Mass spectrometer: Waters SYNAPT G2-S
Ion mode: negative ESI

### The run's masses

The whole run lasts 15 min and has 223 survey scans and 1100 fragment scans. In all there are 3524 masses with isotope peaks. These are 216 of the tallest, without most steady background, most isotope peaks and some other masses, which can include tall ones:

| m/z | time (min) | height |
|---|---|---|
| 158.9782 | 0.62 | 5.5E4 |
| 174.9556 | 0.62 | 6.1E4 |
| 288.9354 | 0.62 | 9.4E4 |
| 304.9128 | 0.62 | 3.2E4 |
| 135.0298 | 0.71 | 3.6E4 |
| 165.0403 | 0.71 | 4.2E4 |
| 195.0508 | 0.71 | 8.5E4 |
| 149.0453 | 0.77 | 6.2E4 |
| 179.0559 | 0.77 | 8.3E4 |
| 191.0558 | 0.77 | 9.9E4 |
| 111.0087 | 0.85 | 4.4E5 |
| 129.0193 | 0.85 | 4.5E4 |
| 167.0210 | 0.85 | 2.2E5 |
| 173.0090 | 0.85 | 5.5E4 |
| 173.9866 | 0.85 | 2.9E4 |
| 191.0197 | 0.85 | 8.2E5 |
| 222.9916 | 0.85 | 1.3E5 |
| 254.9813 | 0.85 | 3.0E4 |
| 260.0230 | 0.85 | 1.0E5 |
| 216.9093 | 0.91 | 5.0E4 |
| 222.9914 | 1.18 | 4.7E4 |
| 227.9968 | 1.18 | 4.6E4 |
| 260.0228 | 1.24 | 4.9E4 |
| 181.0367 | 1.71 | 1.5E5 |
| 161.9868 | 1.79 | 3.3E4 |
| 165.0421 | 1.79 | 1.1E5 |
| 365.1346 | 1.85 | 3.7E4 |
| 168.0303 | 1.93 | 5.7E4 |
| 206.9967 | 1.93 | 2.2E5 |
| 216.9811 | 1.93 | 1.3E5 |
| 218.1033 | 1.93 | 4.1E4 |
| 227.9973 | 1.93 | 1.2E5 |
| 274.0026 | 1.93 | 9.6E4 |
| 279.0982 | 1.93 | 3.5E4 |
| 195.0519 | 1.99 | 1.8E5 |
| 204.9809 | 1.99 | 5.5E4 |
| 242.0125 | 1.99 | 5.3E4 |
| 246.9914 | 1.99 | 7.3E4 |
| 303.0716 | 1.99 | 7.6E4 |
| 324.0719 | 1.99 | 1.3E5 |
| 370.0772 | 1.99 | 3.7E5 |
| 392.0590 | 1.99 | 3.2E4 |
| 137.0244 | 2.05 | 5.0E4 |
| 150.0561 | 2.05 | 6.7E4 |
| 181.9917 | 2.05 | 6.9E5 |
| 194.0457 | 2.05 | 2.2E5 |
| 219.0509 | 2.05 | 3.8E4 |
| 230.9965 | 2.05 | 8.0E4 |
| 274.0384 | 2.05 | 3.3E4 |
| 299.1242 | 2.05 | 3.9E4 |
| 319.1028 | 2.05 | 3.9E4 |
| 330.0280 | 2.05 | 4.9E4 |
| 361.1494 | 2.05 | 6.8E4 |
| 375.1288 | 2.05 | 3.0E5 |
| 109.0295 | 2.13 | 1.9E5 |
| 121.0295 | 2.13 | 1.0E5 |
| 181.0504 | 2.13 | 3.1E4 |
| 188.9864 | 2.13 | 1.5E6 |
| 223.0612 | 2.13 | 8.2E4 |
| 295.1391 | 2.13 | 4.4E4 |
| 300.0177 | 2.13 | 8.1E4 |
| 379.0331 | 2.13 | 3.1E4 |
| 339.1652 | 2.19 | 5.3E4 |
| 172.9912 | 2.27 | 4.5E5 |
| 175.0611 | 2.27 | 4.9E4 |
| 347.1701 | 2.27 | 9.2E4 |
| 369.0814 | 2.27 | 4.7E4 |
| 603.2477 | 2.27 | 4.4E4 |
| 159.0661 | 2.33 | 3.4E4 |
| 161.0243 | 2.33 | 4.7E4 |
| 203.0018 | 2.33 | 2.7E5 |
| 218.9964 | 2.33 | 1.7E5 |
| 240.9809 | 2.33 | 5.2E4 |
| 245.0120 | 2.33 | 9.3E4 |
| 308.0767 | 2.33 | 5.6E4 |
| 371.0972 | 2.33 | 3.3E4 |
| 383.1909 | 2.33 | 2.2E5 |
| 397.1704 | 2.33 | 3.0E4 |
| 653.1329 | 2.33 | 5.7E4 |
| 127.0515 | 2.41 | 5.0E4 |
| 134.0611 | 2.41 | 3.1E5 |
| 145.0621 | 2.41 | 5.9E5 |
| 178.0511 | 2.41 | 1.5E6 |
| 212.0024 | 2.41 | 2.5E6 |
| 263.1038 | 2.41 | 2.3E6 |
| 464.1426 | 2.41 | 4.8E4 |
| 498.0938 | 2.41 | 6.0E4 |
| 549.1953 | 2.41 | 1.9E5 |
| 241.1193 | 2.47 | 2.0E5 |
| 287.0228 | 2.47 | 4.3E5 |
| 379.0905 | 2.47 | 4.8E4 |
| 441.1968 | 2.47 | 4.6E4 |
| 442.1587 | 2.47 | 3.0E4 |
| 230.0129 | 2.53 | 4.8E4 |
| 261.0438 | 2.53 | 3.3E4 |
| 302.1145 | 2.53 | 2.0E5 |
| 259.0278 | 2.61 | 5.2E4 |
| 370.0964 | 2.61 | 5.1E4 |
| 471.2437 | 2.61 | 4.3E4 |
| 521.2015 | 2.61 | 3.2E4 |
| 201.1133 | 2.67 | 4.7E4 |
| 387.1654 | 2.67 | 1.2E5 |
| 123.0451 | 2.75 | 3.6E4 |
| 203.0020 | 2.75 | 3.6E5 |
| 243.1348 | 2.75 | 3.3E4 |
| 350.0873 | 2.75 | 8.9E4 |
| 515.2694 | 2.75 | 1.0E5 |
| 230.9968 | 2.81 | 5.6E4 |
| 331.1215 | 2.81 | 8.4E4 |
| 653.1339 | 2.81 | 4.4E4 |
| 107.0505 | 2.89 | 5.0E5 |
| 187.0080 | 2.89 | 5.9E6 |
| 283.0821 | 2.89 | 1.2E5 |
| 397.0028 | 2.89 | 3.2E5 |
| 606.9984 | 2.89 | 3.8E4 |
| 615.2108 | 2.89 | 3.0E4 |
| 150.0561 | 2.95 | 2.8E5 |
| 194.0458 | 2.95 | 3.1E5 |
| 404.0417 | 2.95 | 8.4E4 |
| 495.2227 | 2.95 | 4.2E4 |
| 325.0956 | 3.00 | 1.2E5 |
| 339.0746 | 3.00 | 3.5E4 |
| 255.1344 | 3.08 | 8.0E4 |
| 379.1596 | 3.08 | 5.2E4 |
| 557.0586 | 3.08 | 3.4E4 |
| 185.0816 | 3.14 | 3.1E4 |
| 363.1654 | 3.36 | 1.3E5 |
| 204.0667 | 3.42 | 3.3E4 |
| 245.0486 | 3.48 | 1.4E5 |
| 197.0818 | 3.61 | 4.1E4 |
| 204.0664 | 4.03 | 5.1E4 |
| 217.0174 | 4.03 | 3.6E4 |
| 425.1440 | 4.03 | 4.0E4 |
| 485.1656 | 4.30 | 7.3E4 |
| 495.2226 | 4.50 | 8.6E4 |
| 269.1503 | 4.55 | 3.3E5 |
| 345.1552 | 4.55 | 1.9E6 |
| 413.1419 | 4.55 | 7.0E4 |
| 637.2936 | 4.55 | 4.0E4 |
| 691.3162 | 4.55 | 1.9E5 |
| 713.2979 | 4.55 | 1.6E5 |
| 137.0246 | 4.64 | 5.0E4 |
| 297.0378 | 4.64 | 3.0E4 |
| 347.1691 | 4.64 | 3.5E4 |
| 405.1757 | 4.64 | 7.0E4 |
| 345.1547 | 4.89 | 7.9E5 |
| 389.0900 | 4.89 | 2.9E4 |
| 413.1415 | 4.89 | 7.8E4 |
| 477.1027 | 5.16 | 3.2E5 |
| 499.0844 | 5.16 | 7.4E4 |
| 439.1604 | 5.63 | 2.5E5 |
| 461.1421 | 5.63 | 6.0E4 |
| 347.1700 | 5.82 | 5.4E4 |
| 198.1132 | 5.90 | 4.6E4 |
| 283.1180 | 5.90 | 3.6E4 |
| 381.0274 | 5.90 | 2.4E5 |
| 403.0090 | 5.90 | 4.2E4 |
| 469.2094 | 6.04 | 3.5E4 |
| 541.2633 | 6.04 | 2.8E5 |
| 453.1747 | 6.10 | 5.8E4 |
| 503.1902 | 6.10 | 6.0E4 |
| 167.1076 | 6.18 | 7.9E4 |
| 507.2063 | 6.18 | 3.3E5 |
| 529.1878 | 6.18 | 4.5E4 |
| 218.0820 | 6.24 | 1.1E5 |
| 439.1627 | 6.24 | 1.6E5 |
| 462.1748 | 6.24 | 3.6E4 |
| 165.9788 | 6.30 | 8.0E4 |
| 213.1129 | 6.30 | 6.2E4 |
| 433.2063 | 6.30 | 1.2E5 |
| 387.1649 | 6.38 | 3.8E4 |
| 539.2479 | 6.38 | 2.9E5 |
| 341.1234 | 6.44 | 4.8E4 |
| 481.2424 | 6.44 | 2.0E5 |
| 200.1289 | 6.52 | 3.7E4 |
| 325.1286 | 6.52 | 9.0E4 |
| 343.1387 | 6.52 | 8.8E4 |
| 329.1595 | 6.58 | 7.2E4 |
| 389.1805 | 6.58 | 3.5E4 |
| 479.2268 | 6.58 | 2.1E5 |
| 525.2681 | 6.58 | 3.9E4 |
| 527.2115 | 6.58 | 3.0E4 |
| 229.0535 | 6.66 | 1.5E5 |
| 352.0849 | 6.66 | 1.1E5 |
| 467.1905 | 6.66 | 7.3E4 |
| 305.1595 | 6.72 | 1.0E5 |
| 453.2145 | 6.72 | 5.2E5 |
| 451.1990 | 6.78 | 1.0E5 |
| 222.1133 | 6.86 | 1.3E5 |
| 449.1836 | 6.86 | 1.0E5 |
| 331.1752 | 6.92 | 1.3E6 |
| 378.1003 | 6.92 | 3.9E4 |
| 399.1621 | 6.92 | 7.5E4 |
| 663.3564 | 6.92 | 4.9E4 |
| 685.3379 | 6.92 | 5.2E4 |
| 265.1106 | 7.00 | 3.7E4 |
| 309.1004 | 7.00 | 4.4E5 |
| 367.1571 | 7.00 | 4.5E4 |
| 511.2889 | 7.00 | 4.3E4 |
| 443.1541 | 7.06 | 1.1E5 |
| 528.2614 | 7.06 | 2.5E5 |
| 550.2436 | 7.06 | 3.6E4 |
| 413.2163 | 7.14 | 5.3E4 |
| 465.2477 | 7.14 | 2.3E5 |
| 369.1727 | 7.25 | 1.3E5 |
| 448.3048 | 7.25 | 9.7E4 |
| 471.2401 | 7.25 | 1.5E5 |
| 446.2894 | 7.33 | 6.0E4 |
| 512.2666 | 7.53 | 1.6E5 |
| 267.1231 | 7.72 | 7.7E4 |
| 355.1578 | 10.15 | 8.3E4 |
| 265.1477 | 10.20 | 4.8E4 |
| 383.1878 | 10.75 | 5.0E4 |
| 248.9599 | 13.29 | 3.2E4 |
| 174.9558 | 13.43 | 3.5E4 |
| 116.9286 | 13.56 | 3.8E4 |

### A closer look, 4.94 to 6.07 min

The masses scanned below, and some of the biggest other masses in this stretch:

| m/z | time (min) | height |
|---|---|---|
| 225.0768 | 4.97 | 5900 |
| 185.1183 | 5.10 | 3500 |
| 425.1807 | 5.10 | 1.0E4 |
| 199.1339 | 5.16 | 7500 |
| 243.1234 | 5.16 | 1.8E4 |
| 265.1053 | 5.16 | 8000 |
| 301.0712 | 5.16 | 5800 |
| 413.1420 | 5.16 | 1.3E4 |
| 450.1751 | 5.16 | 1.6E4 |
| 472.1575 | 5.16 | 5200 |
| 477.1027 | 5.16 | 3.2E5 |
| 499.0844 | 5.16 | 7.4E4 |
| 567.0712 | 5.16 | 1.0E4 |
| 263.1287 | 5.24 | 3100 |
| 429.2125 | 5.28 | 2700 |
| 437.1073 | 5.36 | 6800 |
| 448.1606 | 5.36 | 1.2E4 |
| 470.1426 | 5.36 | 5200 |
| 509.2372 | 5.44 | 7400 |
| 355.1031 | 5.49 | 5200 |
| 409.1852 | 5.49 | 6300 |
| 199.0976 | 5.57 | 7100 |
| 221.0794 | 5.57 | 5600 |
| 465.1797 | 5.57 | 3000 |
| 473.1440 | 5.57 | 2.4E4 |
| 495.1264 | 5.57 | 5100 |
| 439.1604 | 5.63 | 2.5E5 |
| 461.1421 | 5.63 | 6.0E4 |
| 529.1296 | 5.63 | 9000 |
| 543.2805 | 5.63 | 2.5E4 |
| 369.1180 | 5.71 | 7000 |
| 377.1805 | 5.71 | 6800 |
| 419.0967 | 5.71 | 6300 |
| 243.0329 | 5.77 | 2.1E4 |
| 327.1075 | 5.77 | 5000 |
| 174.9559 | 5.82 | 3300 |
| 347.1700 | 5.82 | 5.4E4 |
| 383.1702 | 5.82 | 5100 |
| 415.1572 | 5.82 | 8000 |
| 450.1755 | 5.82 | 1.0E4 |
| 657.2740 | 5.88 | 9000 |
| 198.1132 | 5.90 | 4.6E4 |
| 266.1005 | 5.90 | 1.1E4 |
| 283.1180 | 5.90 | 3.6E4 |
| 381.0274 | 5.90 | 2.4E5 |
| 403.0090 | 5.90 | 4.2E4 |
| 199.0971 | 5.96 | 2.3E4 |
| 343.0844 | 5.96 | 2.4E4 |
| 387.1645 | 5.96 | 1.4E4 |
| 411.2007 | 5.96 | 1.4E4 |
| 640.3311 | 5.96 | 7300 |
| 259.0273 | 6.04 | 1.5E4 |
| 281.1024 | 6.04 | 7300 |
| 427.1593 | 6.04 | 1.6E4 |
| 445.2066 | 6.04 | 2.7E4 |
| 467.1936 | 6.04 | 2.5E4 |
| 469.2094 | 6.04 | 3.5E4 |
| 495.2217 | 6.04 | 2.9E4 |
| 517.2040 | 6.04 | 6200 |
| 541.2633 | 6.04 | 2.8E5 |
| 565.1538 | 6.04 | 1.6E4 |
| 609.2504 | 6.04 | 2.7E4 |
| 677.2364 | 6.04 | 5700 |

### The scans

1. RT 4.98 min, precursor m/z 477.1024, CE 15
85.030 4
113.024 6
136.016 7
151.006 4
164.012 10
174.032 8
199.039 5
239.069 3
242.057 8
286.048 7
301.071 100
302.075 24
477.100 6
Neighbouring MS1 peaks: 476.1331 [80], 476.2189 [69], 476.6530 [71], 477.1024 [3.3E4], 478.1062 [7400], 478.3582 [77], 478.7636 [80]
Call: Likely formula C22H22O12 ([M-H]-, ion C22H21O12-). Confidence 0.91. Class: Flavonoids.
Annotated peaks: 85.030 C4H5O2-; 113.024 C5H5O3-; 199.039 C12H7O3-; 301.071 C16H13O6-; 477.100 C22H21O12- (precursor)
Structure candidates for C22H22O12 [M-H]-, most likely first: Hesperetin 7-O-glucuronide, COc1ccc(C2CC(=O)c3c(O)cc(OC4OC(C(=O)O)C(O)C(O)C4O)cc3O2)cc1O, p=0.10; none of these, p=0.90

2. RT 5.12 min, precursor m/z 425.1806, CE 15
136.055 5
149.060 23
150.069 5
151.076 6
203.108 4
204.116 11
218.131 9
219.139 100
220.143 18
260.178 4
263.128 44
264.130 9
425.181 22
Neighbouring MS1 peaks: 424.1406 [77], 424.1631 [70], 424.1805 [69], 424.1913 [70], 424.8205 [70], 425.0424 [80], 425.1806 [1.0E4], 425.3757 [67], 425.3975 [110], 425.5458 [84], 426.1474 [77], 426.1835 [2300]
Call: Likely formula C21H30O9 ([M-H]-, ion C21H29O9-). Confidence 0.78.
Annotated peaks: 149.060 C9H9O2-; 151.076 C9H11O2-; 219.139 C14H19O2-; 263.128 C15H19O4-; 425.181 C21H29O9- (precursor)
Structure candidates for C21H30O9 [M-H]-, most likely first: gamma-CEHC Glc, Cc1c(OC2OC(CO)C(O)C(O)C2O)cc2c(c1C)OC(C)(CCC(=O)O)CC2, p=0.44; none of these, p=0.56

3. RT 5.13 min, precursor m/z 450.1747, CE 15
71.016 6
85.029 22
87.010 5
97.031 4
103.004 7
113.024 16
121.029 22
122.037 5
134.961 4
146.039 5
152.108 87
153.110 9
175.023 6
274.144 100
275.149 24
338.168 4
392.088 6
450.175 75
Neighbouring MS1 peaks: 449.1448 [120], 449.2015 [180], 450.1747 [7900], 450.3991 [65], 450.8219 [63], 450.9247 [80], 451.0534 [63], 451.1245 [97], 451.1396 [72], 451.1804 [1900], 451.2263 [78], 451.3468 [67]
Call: Likely formula C22H29NO9 ([M-H]-, ion C22H28NO9-). Confidence 0.90. Class: Organooxygen compounds.
Annotated peaks: 85.029 C4H5O2-; 87.010 C3H3O3-; 97.031 C5H5O2-; 103.004 C3H3O4-; 113.024 C5H5O3-; 121.029 C7H5O2-; 152.108 C9H14NO-; 274.144 C16H20NO3-; 450.175 C22H28NO9- (precursor)

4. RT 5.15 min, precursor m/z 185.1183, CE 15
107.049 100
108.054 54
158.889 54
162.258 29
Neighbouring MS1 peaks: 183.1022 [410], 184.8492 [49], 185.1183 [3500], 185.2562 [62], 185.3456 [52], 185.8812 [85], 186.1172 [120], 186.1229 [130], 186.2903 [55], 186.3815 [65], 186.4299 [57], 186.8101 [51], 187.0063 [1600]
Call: Composition C10H17O3-; not identified further. This scan alone may not settle the call. Much of the strong signal is not assigned to this ion.

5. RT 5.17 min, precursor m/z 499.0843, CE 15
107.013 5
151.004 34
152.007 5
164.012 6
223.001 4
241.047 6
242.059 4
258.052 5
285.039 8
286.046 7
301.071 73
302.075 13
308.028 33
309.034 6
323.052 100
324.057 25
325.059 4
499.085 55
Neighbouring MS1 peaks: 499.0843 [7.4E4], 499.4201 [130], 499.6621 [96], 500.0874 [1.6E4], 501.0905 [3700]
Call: Elutes with scan 1, and the two masses fit one molecule, C22H22O12, as [M-H]- there and [M+Na-2H]- here. The ion is then C22H20NaO12-.
Annotated peaks: 241.047 C12H10NaO4-; 323.052 C16H12NaO6-; 499.085 C22H20NaO12- (precursor)

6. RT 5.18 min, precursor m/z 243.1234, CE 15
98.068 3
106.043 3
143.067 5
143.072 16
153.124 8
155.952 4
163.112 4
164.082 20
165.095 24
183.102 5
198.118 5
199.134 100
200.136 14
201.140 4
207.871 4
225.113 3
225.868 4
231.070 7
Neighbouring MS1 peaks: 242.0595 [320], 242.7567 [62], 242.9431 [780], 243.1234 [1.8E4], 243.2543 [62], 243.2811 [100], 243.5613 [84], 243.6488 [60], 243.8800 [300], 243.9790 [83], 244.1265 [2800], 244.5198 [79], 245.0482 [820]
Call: Composition C12H19O5-; not identified further. This scan alone may not settle the call. Confidence 0.92.
Annotated peaks: 143.072 C7H11O3-; 163.112 C11H15O-; 183.102 C10H15O3-; 199.134 C11H19O3-

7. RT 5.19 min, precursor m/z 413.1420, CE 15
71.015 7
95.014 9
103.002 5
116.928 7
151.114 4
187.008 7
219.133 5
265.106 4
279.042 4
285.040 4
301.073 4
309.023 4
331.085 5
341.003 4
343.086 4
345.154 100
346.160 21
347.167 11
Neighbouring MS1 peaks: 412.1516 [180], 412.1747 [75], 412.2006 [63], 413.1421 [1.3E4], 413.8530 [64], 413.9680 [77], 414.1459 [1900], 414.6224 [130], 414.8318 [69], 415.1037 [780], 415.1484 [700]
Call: No annotation.

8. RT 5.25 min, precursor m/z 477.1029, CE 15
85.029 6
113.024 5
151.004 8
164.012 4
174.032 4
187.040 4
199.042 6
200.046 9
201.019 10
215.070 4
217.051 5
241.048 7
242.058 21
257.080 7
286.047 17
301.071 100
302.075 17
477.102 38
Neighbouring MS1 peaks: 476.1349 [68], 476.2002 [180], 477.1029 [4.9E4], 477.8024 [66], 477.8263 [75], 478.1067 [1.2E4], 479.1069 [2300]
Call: Likely formula C22H22O12 ([M-H]-, ion C22H21O12-). Confidence 0.91.
Annotated peaks: 85.029 C4H5O2-; 113.024 C5H5O3-; 187.040 C11H7O3-; 199.042 C12H7O3-; 215.070 C13H11O3-; 217.051 C12H9O4-; 257.080 C15H13O4-; 301.071 C16H13O6-; 477.102 C22H21O12- (precursor)
Structure candidates for C22H22O12 [M-H]-, most likely first: Hesperetin 7-O-glucuronide, COc1ccc(C2CC(=O)c3c(O)cc(OC4OC(C(=O)O)C(O)C(O)C4O)cc3O2)cc1O, p=0.10; none of these, p=0.90

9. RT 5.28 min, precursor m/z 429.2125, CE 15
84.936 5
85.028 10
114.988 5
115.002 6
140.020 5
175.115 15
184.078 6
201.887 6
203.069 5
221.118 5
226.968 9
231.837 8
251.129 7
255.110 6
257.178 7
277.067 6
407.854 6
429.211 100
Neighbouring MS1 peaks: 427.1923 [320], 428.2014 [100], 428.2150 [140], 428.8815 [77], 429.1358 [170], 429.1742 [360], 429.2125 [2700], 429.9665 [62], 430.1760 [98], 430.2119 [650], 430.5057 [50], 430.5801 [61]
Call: No confident match or formula.

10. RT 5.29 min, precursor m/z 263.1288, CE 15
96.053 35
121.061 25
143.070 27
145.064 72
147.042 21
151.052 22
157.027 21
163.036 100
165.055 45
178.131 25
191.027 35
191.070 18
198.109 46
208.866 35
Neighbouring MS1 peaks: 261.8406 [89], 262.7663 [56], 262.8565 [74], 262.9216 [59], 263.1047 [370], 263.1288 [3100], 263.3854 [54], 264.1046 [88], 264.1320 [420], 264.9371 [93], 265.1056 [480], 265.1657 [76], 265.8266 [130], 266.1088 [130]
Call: Ion formula probably C15H19O4-. Much of the strong signal is not assigned to this ion.

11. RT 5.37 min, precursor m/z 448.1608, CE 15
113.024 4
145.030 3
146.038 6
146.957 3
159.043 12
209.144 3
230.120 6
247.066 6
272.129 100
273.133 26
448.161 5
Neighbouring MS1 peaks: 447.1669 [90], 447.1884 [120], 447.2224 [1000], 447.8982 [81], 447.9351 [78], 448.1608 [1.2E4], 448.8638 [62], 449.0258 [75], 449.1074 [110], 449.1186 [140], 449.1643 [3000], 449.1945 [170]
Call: Ion formula probably C22H26NO9-. Confidence 0.69.
Annotated peaks: 113.024 C5H5O3-; 230.120 C14H16NO2-; 272.129 C16H18NO3-; 448.161 C22H26NO9- (precursor)
Structure candidates for C22H27NO9 [M-H]-, most likely first: O=C(O)C1OC(Oc2ccc3c4c2OC2C(O)CCC5C(C3)NCCC452)C(O)C(O)C1O, p=0.38; none of these, p=0.62

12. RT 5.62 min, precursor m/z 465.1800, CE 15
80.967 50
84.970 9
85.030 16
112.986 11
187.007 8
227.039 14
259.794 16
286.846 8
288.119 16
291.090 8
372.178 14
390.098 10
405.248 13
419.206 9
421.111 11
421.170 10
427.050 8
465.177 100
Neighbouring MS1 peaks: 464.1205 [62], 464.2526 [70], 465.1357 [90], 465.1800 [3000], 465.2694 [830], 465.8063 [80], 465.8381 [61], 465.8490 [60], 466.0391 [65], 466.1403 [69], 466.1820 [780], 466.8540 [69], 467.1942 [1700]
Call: Unassigned.

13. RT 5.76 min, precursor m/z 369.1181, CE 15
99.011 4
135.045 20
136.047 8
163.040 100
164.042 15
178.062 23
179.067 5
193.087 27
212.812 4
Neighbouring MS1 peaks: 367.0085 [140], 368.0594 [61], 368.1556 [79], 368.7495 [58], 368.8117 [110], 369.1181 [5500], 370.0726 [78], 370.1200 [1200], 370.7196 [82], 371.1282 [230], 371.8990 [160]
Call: Ion formula probably C17H21O9-. This scan alone may not settle the call. Confidence 0.75.
Annotated peaks: 135.045 C8H7O2-; 163.040 C9H7O3-; 193.087 C11H13O3-

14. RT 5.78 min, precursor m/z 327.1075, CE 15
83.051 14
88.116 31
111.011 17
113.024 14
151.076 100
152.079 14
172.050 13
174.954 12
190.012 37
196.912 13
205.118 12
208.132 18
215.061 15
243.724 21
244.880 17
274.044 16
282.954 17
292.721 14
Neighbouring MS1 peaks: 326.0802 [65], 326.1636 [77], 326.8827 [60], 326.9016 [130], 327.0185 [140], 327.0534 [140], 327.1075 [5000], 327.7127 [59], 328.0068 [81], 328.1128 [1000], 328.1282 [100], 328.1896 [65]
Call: Ion formula probably C15H19O8-. Much of the strong signal is not assigned to this ion.

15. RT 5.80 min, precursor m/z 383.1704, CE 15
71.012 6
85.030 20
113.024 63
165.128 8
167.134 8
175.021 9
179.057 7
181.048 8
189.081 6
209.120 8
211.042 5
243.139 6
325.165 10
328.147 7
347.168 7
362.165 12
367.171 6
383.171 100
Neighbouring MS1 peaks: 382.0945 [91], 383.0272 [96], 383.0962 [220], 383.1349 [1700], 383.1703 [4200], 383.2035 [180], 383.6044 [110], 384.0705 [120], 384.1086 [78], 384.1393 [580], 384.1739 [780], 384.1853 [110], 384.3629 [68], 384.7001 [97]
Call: Ion formula probably C19H27O8-. Confidence 0.78.
Annotated peaks: 85.030 C4H5O2-; 113.024 C5H5O3-; 165.128 C11H17O-; 179.057 C6H11O6-; 209.120 C12H17O3-; 243.139 C16H19O2-; 325.165 C17H25O6-; 383.171 C19H27O8- (precursor)

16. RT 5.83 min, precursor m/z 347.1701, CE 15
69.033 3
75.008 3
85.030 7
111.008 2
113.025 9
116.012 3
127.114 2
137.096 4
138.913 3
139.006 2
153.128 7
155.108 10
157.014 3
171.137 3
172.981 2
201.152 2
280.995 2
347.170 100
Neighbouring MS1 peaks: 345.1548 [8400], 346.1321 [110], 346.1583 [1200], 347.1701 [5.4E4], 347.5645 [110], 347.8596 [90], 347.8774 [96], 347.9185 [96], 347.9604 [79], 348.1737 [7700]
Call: Ion formula probably C16H27O8-. Confidence 0.62.
Annotated peaks: 69.033 C4H5O-; 75.008 C2H3O3-; 85.030 C4H5O2-; 111.008 C5H3O3-; 113.025 C5H5O3-; 137.096 C9H13O-; 153.128 C10H17O-; 155.108 C9H15O2-; 157.014 C6H5O5-; 347.170 C16H27O8- (precursor)

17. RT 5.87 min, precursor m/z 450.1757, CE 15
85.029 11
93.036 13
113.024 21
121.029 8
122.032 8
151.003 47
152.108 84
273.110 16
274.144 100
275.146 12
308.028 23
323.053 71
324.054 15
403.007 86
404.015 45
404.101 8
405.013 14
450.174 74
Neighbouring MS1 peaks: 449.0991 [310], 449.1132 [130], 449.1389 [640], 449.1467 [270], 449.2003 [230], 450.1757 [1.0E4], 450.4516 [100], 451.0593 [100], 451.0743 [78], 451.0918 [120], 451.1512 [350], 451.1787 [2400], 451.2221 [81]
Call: Neutral losses: C6H8O6 to 274.144.

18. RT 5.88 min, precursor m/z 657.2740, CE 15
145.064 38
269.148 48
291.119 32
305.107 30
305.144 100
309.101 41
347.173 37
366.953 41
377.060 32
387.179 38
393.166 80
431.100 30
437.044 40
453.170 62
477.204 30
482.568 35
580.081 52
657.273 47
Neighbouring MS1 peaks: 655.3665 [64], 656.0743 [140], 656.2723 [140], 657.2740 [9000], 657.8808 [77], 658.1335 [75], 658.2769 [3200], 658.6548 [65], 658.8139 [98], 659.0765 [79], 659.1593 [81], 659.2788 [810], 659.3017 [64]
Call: Composition C31H45O15-; not identified further. This scan alone may not settle the call. Much of the strong signal is not assigned to this ion.

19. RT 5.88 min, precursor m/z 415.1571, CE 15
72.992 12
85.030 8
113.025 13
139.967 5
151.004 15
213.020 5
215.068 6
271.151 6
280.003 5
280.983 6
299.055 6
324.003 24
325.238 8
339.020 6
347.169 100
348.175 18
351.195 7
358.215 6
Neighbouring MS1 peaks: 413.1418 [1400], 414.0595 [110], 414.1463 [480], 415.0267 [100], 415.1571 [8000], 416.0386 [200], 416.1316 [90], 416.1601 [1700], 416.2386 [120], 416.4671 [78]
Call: Ion formula probably C17H28NaO10-. Another ion of the same compound would help confirm this. Confidence 0.71.
Annotated peaks: 85.030 C4H5O2-; 113.025 C5H5O3-; 271.151 C12H24NaO5-

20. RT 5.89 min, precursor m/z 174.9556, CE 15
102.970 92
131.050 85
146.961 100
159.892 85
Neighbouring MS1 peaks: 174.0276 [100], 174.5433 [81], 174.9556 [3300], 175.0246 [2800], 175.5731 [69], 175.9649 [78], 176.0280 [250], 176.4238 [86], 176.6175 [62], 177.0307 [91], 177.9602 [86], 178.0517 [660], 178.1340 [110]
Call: Reads as inorganic or metal-containing ion. This scan alone may not settle the call. Confidence 0.78. The spectrum may be mixed.

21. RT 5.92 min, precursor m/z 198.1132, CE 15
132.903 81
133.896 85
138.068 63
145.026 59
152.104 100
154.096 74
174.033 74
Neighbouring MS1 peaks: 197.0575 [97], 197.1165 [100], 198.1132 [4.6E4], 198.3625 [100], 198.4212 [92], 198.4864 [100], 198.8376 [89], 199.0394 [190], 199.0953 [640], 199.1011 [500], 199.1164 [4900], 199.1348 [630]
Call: Ion formula probably C10H16NO3-. This scan alone may not settle the call. Much of the strong signal is not assigned to this ion.

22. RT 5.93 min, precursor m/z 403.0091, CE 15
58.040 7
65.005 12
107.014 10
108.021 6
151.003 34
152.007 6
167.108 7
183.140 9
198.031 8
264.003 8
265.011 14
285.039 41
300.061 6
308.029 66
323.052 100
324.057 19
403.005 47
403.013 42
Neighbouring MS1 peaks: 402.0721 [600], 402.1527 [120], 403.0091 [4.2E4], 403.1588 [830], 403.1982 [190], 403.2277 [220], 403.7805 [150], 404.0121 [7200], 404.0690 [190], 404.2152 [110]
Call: Likely formula C16H14O9S ([M+Na-2H]-, ion C16H12NaO9S-). Another ion of the same compound would help confirm this. Confidence 0.72.
Annotated peaks: 65.005 C4HO-; 323.052 C16H12NaO6-; 403.013 C16H12NaO9S- (precursor)

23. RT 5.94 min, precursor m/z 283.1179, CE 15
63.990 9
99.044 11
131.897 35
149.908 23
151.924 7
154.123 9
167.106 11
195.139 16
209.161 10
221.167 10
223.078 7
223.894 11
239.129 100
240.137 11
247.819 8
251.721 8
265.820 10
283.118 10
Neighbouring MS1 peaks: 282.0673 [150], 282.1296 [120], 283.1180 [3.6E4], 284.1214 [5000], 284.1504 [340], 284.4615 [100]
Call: Ion formula probably C14H19O6-. This scan alone may not settle the call. Confidence 0.80.
Annotated peaks: 99.044 C5H7O2-; 195.139 C12H19O2-; 239.129 C13H19O4-; 283.118 C14H19O6- (precursor)

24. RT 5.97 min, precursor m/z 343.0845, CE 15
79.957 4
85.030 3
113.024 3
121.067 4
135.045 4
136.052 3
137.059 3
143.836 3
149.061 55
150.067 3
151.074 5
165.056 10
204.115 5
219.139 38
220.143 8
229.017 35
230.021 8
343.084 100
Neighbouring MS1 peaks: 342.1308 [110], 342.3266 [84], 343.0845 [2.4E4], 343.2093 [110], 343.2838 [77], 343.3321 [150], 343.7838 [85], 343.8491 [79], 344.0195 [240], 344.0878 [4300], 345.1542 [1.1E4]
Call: Tentatively gamma-CEHC sulfate, Cc1c(OS(=O)(=O)O)cc2c(c1C)OC(C)(CCC(=O)O)CC2 (C15H20O7S, [M-H]-). Confidence 0.52.
Annotated peaks: 85.030 C4H5O2-; 113.024 C5H5O3-; 121.067 C8H9O-; 135.045 C8H7O2-; 149.061 C9H9O2-; 165.056 C9H9O3-; 219.139 C14H19O2-; 229.017 C9H9O5S-; 343.084 C15H19O7S- (precursor)
Structure candidates for C15H20O7S [M-H]-, most likely first: gamma-CEHC sulfate, Cc1c(OS(=O)(=O)O)cc2c(c1C)OC(C)(CCC(=O)O)CC2, p=0.52; none of these, p=0.48

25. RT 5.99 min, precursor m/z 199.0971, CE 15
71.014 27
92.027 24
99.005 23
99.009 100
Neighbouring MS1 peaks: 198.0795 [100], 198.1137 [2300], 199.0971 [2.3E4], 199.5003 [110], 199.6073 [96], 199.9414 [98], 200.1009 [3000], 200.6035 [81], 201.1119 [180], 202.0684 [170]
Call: Ion formula probably C10H15O4-. This scan alone may not settle the call. Confidence 0.81.
Annotated peaks: 71.014 C3H3O2-; 99.009 C4H3O3-

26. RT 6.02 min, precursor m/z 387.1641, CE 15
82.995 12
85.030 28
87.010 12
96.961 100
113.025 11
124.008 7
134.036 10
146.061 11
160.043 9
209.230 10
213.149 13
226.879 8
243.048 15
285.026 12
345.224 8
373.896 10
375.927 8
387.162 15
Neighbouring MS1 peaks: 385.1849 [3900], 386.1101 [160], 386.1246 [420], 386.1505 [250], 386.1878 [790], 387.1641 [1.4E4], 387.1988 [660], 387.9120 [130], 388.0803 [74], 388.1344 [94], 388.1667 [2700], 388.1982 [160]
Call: Ion formula probably C18H27O9-. This scan alone may not settle the call.

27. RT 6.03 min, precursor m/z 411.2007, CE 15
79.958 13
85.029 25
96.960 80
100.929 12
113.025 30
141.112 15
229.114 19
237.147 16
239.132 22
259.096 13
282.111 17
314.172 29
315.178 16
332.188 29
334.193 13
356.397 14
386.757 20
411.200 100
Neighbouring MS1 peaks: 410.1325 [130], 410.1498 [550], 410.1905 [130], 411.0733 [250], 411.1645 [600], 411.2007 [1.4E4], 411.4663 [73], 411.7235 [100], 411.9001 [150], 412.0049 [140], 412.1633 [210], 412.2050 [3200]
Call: Composition C21H31O8-; not identified further. This scan alone may not settle the call.

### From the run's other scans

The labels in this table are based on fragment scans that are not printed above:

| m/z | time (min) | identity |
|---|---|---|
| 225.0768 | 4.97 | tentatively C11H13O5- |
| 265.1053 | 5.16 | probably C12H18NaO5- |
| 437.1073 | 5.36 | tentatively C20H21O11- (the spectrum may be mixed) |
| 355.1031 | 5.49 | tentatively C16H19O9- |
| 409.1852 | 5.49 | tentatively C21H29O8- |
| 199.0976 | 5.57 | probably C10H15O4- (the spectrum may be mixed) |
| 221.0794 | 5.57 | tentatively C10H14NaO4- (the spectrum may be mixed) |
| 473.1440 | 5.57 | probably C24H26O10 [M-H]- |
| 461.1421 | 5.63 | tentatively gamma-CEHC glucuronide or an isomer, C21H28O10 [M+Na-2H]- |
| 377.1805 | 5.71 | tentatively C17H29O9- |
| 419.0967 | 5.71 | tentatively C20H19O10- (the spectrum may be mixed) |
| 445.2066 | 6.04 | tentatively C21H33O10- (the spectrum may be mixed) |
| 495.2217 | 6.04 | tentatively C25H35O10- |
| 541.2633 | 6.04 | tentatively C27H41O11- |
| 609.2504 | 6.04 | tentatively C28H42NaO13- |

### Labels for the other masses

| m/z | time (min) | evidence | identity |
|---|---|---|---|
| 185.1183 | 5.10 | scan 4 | probably C10H17O3- (the spectrum may be mixed) |
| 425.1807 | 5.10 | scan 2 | probably C21H30O9 [M-H]- |
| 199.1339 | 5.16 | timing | probably an in-source fragment of the molecule that gives 243.1234 (C12H19O5-) |
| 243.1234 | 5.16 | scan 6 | probably C12H19O5- |
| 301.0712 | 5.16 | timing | probably an in-source fragment of the molecule that gives 477.1027 (C22H22O12) |
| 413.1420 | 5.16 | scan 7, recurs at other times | unassigned (perhaps background, or a peak's tail) |
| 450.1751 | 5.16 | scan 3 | probably C22H29NO9 [M-H]- |
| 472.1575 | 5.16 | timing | probably [M+Na-2H]- of the molecule that gives 450.1751 (C22H29NO9) |
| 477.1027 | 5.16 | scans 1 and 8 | probably C22H22O12 [M-H]- |
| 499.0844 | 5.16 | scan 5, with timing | probably [M+Na-2H]- of the molecule that gives 477.1027 (C22H22O12) |
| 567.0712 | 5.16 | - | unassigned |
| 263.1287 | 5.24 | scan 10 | tentatively C15H19O4- (the spectrum may be mixed) |
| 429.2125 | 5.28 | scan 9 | unassigned |
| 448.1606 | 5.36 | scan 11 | tentatively C22H26NO9- |
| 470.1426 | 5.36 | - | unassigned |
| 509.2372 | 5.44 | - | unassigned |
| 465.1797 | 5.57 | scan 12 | unassigned |
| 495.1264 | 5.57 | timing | probably [M+Na-2H]- of the molecule that gives 473.1440 (C24H26O10) |
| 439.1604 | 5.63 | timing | probably [M-H]- of the molecule that gives 461.1421 (tentatively gamma-CEHC glucuronide or an isomer) |
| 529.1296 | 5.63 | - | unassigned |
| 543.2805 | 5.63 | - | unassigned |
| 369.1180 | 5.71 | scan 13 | tentatively C17H21O9- |
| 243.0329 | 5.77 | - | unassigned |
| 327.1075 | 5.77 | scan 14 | tentatively C15H19O8- (the spectrum may be mixed) |
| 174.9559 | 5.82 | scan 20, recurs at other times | probably an inorganic or metal-containing ion (perhaps background, or a peak's tail) |
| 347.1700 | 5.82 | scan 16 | tentatively C16H27O8- |
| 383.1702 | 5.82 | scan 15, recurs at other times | tentatively C19H27O8- (perhaps background, or a peak's tail) |
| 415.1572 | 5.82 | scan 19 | tentatively C17H28NaO10- |
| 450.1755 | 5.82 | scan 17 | unassigned |
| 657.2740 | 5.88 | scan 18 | probably C31H45O15- (the spectrum may be mixed) |
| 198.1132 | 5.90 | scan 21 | tentatively C10H16NO3- (the spectrum may be mixed) |
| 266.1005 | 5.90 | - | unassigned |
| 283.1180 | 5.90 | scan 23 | tentatively C14H19O6- |
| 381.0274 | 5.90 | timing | probably [M-H]- of the molecule that gives 403.0090 (C16H14O9S) |
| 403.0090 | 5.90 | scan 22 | probably C16H14O9S [M+Na-2H]- |
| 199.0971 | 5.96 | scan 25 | tentatively C10H15O4- |
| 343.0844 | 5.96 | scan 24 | tentatively gamma-CEHC sulfate, C15H20O7S [M-H]- |
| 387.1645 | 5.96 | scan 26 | tentatively C18H27O9- |
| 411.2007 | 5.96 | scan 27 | probably C21H31O8- |
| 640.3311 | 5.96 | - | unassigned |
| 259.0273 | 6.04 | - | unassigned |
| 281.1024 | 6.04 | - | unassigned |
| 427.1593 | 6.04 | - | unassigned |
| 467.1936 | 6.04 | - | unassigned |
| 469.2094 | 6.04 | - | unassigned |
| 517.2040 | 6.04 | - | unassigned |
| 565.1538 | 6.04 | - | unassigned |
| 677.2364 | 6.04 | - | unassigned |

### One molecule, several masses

- At 5.16 min, 3 masses probably come from one molecule, C22H22O12: 477.1027 [M-H]-, 499.0844 [M+Na-2H]- and 301.0712 fragment.
- At 5.16 min, 2 masses probably come from one molecule, C22H29NO9: 450.1751 [M-H]- and 472.1575 [M+Na-2H]-.
- At 5.57 min, 2 masses probably come from one molecule, C24H26O10: 473.1440 [M-H]- and 495.1264 [M+Na-2H]-.
- At 5.63 min, 2 masses probably come from one molecule, tentatively gamma-CEHC glucuronide or an isomer (C21H28O10): 461.1421 [M+Na-2H]- and 439.1604 [M-H]-.
- At 5.90 min, 2 masses probably come from one molecule, C16H14O9S: 403.0090 [M+Na-2H]- and 381.0274 [M-H]-.